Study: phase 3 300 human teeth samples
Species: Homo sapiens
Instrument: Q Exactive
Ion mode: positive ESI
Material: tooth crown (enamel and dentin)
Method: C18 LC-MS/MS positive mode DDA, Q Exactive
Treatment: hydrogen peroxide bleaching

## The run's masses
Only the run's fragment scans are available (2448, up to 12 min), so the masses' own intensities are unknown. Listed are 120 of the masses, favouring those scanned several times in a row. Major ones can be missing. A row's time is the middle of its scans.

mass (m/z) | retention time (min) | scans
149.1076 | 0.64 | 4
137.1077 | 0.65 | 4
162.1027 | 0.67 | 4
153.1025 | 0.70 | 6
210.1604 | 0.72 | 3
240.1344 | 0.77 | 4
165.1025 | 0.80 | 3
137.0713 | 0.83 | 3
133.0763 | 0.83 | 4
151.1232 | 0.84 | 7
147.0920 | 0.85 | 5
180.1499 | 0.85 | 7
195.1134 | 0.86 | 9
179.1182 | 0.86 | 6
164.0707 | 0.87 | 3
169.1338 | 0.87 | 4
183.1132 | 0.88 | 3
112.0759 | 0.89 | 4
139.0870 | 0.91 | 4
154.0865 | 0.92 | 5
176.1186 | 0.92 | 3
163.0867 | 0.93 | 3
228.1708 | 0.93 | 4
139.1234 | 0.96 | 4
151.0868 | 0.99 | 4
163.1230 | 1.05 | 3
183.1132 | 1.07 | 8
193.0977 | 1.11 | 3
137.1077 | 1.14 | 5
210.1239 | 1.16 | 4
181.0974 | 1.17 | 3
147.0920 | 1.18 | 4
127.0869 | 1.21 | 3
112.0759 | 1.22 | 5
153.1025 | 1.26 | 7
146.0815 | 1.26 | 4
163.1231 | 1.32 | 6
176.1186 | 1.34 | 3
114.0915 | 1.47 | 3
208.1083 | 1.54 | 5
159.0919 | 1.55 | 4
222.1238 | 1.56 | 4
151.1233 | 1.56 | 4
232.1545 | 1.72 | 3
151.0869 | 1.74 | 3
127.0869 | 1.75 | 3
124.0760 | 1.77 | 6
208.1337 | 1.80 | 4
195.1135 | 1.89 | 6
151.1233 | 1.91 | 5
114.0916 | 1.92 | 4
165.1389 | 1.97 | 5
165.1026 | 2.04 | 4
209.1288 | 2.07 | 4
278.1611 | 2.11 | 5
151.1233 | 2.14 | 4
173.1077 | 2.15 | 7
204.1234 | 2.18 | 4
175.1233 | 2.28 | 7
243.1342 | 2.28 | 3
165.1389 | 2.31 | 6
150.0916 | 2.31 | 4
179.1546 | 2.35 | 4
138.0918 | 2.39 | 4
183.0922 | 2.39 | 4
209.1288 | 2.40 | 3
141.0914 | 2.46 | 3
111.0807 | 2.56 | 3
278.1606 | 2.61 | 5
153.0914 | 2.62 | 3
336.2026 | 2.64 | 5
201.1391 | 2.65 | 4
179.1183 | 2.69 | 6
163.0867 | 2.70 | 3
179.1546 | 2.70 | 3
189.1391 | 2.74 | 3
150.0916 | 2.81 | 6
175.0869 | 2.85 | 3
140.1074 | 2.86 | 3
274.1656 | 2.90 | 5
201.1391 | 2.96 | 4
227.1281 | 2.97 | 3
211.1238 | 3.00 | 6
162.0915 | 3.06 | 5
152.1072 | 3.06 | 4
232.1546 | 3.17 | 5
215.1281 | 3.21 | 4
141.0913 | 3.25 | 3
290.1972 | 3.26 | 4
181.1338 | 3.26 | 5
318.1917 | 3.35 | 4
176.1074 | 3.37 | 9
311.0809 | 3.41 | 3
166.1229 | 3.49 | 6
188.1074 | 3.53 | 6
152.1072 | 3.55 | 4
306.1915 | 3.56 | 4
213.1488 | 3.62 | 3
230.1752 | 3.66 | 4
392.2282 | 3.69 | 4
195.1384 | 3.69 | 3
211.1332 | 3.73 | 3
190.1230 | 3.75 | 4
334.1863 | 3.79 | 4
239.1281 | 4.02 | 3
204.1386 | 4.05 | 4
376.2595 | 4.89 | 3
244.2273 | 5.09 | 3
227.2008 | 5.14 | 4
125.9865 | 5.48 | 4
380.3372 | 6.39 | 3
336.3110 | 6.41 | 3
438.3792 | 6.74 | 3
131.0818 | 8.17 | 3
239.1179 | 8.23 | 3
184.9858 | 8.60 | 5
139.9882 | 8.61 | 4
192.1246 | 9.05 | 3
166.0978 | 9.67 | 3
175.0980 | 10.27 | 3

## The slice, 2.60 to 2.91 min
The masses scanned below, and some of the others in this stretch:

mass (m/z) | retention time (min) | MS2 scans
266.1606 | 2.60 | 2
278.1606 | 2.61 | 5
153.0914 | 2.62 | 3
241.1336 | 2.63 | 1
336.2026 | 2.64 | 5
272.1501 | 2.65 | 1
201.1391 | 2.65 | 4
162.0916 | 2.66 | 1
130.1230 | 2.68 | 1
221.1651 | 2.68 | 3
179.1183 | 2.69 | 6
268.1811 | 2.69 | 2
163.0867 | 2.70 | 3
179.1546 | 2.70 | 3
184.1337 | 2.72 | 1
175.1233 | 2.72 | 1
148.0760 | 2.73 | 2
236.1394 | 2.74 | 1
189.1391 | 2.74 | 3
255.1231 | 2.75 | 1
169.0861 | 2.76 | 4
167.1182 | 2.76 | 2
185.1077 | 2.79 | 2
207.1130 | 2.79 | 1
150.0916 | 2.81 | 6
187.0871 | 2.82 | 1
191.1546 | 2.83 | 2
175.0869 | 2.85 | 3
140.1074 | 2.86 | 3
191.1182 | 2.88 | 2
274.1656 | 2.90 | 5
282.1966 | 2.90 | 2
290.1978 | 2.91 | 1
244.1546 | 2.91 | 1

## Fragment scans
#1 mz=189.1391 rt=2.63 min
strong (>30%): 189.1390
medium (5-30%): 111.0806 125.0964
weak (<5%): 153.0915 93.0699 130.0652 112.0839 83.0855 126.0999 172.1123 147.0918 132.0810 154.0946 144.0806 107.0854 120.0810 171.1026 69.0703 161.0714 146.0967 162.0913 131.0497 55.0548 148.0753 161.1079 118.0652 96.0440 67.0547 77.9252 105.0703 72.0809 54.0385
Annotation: Best ion formula, uncertain: C12H17N2+. This scan alone may not settle the call.

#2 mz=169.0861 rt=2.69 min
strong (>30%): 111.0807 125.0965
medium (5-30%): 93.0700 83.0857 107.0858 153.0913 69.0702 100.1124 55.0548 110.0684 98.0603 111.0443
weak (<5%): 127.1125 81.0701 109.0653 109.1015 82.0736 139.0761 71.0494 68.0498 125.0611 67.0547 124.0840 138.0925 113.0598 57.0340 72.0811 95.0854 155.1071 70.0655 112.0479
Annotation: Composition C9H13O3+; not identified further.
Assigned peaks:
- 55.0548 = C4H7+ (loss of C5H6O3)
- 69.0702 = C5H9+ (loss of C4H4O3)
- 81.0701 = C6H9+ (loss of C3H4O3)
- 83.0857 = C6H11+ (loss of C3H2O3)
- 93.0700 = C7H9+ (loss of C2H4O3)
- 107.0858 = C8H11+ (loss of CH2O3)
- 109.0653 = C7H9O+ (loss of C2H4O2)
- 111.0443 = C6H7O2+ (loss of C3H6O)
- 111.0807 = C7H11O+ (loss of C2H2O2)
- 125.0965 = C8H13O+ (loss of CO2)

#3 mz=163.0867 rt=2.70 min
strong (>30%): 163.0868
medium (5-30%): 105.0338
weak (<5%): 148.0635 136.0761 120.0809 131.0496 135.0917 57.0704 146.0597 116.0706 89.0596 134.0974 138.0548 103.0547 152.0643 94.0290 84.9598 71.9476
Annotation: Composition C9H11N2O+; not identified further.
Assigned peaks:
- 94.0290 = C5H4NO+ (loss of C4H7N)
- 103.0547 = C8H7+ (loss of CH4N2O)
- 105.0338 = C7H5O+ (loss of C2H6N2)
- 120.0809 = C8H10N+ (loss of HNCO)
- 135.0917 = C8H11N2+ (loss of CO)
- 136.0761 = C8H10NO+ (loss of HCN)
- 146.0597 = C9H8NO+ (loss of NH3)
- 148.0635 = C8H8N2O+•
- 163.0868 = C9H11N2O+ precursor

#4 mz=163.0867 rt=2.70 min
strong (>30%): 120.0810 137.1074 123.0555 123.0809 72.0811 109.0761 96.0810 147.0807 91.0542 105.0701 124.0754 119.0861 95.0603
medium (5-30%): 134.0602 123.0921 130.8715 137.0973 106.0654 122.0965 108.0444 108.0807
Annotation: Composition C9H11N2O+; not identified further.
Assigned peaks:
- 91.0542 = C7H7+ (loss of C2H4N2O)
- 95.0603 = C5H7N2+ (loss of C4H4O)
- 96.0810 = C6H10N+ (loss of C3HNO)
- 105.0701 = C8H9+ (loss of CH2N2O)
- 106.0654 = C7H8N+ (loss of C2H3NO)
- 108.0444 = C6H6NO+ (loss of C3H5N)
- 108.0807 = C7H10N+ (loss of C2HNO)
- 109.0761 = C6H9N2+ (loss of C3H2O)
- 120.0810 = C8H10N+ (loss of HNCO)
- 123.0555 = C6H7N2O+ (loss of C3H4)
- 123.0809 = C8H11O+ (loss of CN2)
- 124.0754 = C7H10NO+ (loss of C2HN)
- 134.0602 = C8H8NO+ (loss of CH3N)

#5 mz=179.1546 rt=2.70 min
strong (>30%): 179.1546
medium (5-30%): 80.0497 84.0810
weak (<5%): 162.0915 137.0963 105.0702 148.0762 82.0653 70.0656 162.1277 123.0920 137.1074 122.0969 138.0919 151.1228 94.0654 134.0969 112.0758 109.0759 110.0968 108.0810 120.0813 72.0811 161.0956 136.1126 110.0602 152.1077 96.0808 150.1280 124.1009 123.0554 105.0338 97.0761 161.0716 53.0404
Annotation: Composition C11H19N2+; not identified further.
Assigned peaks:
- 70.0656 = C4H8N+ (loss of C7H11N)
- 72.0811 = C4H10N+ (loss of C7H9N)
- 80.0497 = C5H6N+ (loss of C6H13N)
- 82.0653 = C5H8N+ (loss of C6H11N)
- 84.0810 = C5H10N+ (loss of C6H9N)
- 94.0654 = C6H8N+ (loss of C5H11N)
- 96.0808 = C6H10N+ (loss of C5H9N)
- 97.0761 = C5H9N2+ (loss of C6H10)
- 105.0702 = C8H9+ (loss of C3H10N2)
- 108.0810 = C7H10N+ (loss of C4H9N)
- 109.0759 = C6H9N2+ (loss of C5H10)
- 110.0968 = C7H12N+ (loss of C4H7N)
- 120.0813 = C8H10N+ (loss of C3H9N)
- 122.0969 = C8H12N+ (loss of C3H7N)
- 123.0920 = C7H11N2+ (loss of C4H8)
- 134.0969 = C9H12N+ (loss of C2H7N)
- 136.1126 = C9H14N+ (loss of C2H5N)
- 137.1074 = C8H13N2+ (loss of C3H6)
- 150.1280 = C10H16N+ (loss of CH3N)
- 151.1228 = C9H15N2+ (loss of C2H4)
- 162.1277 = C11H16N+ (loss of NH3)
- 179.1546 = C11H19N2+ precursor

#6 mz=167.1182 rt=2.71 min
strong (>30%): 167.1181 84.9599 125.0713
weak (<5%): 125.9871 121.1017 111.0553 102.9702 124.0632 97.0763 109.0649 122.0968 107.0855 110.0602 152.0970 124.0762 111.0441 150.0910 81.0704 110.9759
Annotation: Composition C9H15N2O+; not identified further.

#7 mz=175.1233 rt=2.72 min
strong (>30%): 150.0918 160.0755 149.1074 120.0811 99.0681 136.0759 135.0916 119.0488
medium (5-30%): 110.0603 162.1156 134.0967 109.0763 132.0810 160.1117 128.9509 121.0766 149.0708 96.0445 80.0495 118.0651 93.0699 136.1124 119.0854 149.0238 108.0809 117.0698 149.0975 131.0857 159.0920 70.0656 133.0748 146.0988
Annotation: Best ion formula, uncertain: C11H15N2+. This scan alone may not settle the call.

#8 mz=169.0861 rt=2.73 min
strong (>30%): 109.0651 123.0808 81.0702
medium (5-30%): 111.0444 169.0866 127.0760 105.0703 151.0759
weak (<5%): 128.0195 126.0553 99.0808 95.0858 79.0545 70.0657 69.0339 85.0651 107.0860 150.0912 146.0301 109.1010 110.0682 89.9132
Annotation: Composition C9H13O3+; not identified further.
Assigned peaks:
- 81.0702 = C6H9+ (loss of C3H4O3)
- 105.0703 = C8H9+ (loss of CH2O2 + H2O)
- 109.0651 = C7H9O+ (loss of C2H4O2)
- 111.0444 = C6H7O2+ (loss of C3H6O)
- 123.0808 = C8H11O+ (loss of CH2O2)
- 127.0760 = C7H11O2+ (loss of C2H2O)
- 151.0759 = C9H11O2+ (loss of H2O)
- 169.0866 = C9H13O3+ precursor

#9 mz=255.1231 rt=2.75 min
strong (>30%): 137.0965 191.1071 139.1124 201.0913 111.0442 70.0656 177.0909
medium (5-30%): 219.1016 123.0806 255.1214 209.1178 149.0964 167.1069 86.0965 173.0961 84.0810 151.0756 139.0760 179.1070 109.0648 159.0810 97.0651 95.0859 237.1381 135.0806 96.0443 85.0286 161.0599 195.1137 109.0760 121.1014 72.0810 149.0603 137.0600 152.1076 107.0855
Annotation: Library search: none. No confident formula. Precursor loses 2 H2O to 219.1016, 3 H2O to 201.0913, CH2O2 + H2O to 191.1071, C5H8O4 to 123.0806. Fragments with one fitting formula: 152.1076 C9H14NO+, 149.0964 C10H13O+, 139.1124 C9H15O+, 139.0760 C8H11O2+, 137.0965 C9H13O+, 137.0600 C8H9O2+, 135.0806 C9H11O+, 123.0806 C8H11O+, 121.1014 C9H13+, 111.0442 C6H7O2+, 109.0760 C6H9N2+, 109.0648 C7H9O+, 107.0855 C8H11+, 97.0651 C6H9O+, 96.0443 C5H6NO+, 95.0859 C7H11+, 86.0965 C5H12N+, 85.0286 C4H5O2+, 84.0810 C5H10N+, 72.0810 C4H10N+, 70.0656 C4H8N+.

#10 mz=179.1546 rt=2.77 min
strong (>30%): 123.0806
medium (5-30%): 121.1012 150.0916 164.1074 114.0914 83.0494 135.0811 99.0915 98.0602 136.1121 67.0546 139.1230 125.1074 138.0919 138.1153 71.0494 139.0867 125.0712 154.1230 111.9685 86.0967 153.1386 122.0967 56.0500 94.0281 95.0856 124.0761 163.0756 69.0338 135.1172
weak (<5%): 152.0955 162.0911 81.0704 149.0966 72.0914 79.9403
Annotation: Composition C11H19N2+; not identified further. This scan alone may not settle the call. Some main peaks are unassigned, so the spectrum may be mixed.

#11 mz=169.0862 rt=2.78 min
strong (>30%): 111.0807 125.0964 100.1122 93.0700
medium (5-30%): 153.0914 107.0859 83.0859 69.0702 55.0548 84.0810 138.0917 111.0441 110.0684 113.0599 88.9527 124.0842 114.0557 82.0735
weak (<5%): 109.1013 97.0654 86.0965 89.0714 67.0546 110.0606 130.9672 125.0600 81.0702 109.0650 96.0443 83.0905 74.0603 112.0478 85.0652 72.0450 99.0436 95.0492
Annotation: Composition C9H13O3+; not identified further.
Assigned peaks:
- 55.0548 = C4H7+ (loss of C5H6O3)
- 69.0702 = C5H9+ (loss of C4H4O3)
- 83.0859 = C6H11+ (loss of C3H2O3)
- 93.0700 = C7H9+ (loss of C2H4O3)
- 97.0654 = C6H9O+ (loss of C3H4O2)
- 107.0859 = C8H11+ (loss of CH2O3)
- 111.0441 = C6H7O2+ (loss of C3H6O)
- 111.0807 = C7H11O+ (loss of C2H2O2)
- 113.0599 = C6H9O2+ (loss of C3H4O)
- 125.0964 = C8H13O+ (loss of CO2)

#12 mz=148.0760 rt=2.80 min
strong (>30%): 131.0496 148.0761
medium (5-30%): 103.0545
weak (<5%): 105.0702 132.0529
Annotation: Composition C9H10NO+; not identified further.
Assigned peaks:
- 103.0545 = C8H7+ (loss of CH3NO)
- 105.0702 = C8H9+ (loss of HNCO)
- 131.0496 = C9H7O+ (loss of NH3)
- 148.0761 = C9H10NO+ precursor

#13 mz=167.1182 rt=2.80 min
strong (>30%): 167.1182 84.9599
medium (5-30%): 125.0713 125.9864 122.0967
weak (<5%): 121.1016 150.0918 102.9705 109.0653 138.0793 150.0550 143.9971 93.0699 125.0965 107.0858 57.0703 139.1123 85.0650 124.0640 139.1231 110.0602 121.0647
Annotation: Composition C9H15N2O+; not identified further.

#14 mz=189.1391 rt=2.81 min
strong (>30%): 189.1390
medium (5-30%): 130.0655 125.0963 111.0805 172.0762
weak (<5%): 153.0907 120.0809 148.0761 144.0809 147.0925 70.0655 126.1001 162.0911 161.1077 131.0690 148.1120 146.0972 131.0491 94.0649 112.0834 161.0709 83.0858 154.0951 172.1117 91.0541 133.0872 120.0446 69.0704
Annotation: Composition C12H17N2+; not identified further.
Assigned peaks:
- 70.0655 = C4H8N+ (loss of C8H9N)
- 83.0858 = C6H11+ (loss of C6H6N2)
- 94.0649 = C6H8N+ (loss of C6H9N)
- 120.0809 = C8H10N+ (loss of C4H7N)
- 130.0655 = C9H8N+ (loss of C3H9N)
- 144.0809 = C10H10N+ (loss of C2H7N)
- 146.0972 = C10H12N+ (loss of C2H5N)
- 147.0925 = C9H11N2+ (loss of C3H6)
- 148.1120 = C10H14N+ (loss of C2H3N)
- 161.1077 = C10H13N2+ (loss of C2H4)
- 172.1117 = C12H14N+ (loss of NH3)
- 189.1390 = C12H17N2+ precursor

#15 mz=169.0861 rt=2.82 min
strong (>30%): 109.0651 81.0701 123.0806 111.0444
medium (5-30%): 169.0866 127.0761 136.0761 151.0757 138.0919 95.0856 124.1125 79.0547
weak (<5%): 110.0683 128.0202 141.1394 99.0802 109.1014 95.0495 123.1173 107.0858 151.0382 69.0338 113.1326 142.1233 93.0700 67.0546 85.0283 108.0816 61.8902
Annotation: Composition C9H13O3+; not identified further.
Assigned peaks:
- 79.0547 = C6H7+ (loss of C3H6O3)
- 81.0701 = C6H9+ (loss of C3H4O3)
- 95.0856 = C7H11+ (loss of C2H2O3)
- 109.0651 = C7H9O+ (loss of C2H4O2)
- 111.0444 = C6H7O2+ (loss of C3H6O)
- 123.0806 = C8H11O+ (loss of CH2O2)
- 127.0761 = C7H11O2+ (loss of C2H2O)
- 151.0757 = C9H11O2+ (loss of H2O)
- 169.0866 = C9H13O3+ precursor

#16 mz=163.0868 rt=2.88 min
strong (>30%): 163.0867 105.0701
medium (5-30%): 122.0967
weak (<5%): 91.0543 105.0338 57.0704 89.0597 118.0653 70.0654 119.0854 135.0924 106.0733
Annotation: C9H11N2O+; most likely C9H10N2O as [M+H]+. No structure assigned.
Assigned peaks:
- 91.0543 = C7H7+ (loss of C2H4N2O)
- 105.0338 = C7H5O+ (loss of C2H6N2)
- 105.0701 = C8H9+ (loss of CH2N2O)
- 163.0867 = C9H11N2O+ precursor

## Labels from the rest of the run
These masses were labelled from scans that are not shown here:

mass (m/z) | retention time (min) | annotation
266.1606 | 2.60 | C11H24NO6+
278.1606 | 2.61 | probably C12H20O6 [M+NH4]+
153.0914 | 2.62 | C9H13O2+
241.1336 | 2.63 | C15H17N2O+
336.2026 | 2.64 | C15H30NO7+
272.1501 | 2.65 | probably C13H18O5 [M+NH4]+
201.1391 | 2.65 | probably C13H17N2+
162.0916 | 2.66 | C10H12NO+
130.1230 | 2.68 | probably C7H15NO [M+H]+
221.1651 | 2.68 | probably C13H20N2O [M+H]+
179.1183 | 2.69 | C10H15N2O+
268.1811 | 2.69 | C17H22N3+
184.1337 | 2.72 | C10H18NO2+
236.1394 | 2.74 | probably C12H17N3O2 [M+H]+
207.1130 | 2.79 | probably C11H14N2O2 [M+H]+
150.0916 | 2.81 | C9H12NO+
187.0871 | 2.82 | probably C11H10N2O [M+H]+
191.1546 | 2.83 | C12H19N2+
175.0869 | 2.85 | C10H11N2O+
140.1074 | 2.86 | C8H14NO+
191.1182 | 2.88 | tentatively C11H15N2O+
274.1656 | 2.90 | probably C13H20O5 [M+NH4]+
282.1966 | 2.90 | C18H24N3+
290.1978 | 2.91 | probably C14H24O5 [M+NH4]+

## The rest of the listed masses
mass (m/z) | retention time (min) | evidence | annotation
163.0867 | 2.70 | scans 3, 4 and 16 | probably C9H10N2O [M+H]+
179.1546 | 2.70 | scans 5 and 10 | C11H19N2+
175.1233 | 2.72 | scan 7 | tentatively C11H15N2+
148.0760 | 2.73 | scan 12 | C9H10NO+
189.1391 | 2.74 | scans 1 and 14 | tentatively C12H17N2+
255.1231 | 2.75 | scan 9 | not assigned
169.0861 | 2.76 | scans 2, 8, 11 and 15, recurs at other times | C9H13O3+ (perhaps background, or a peak's tail)
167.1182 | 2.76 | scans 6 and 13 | probably C9H15N2O+
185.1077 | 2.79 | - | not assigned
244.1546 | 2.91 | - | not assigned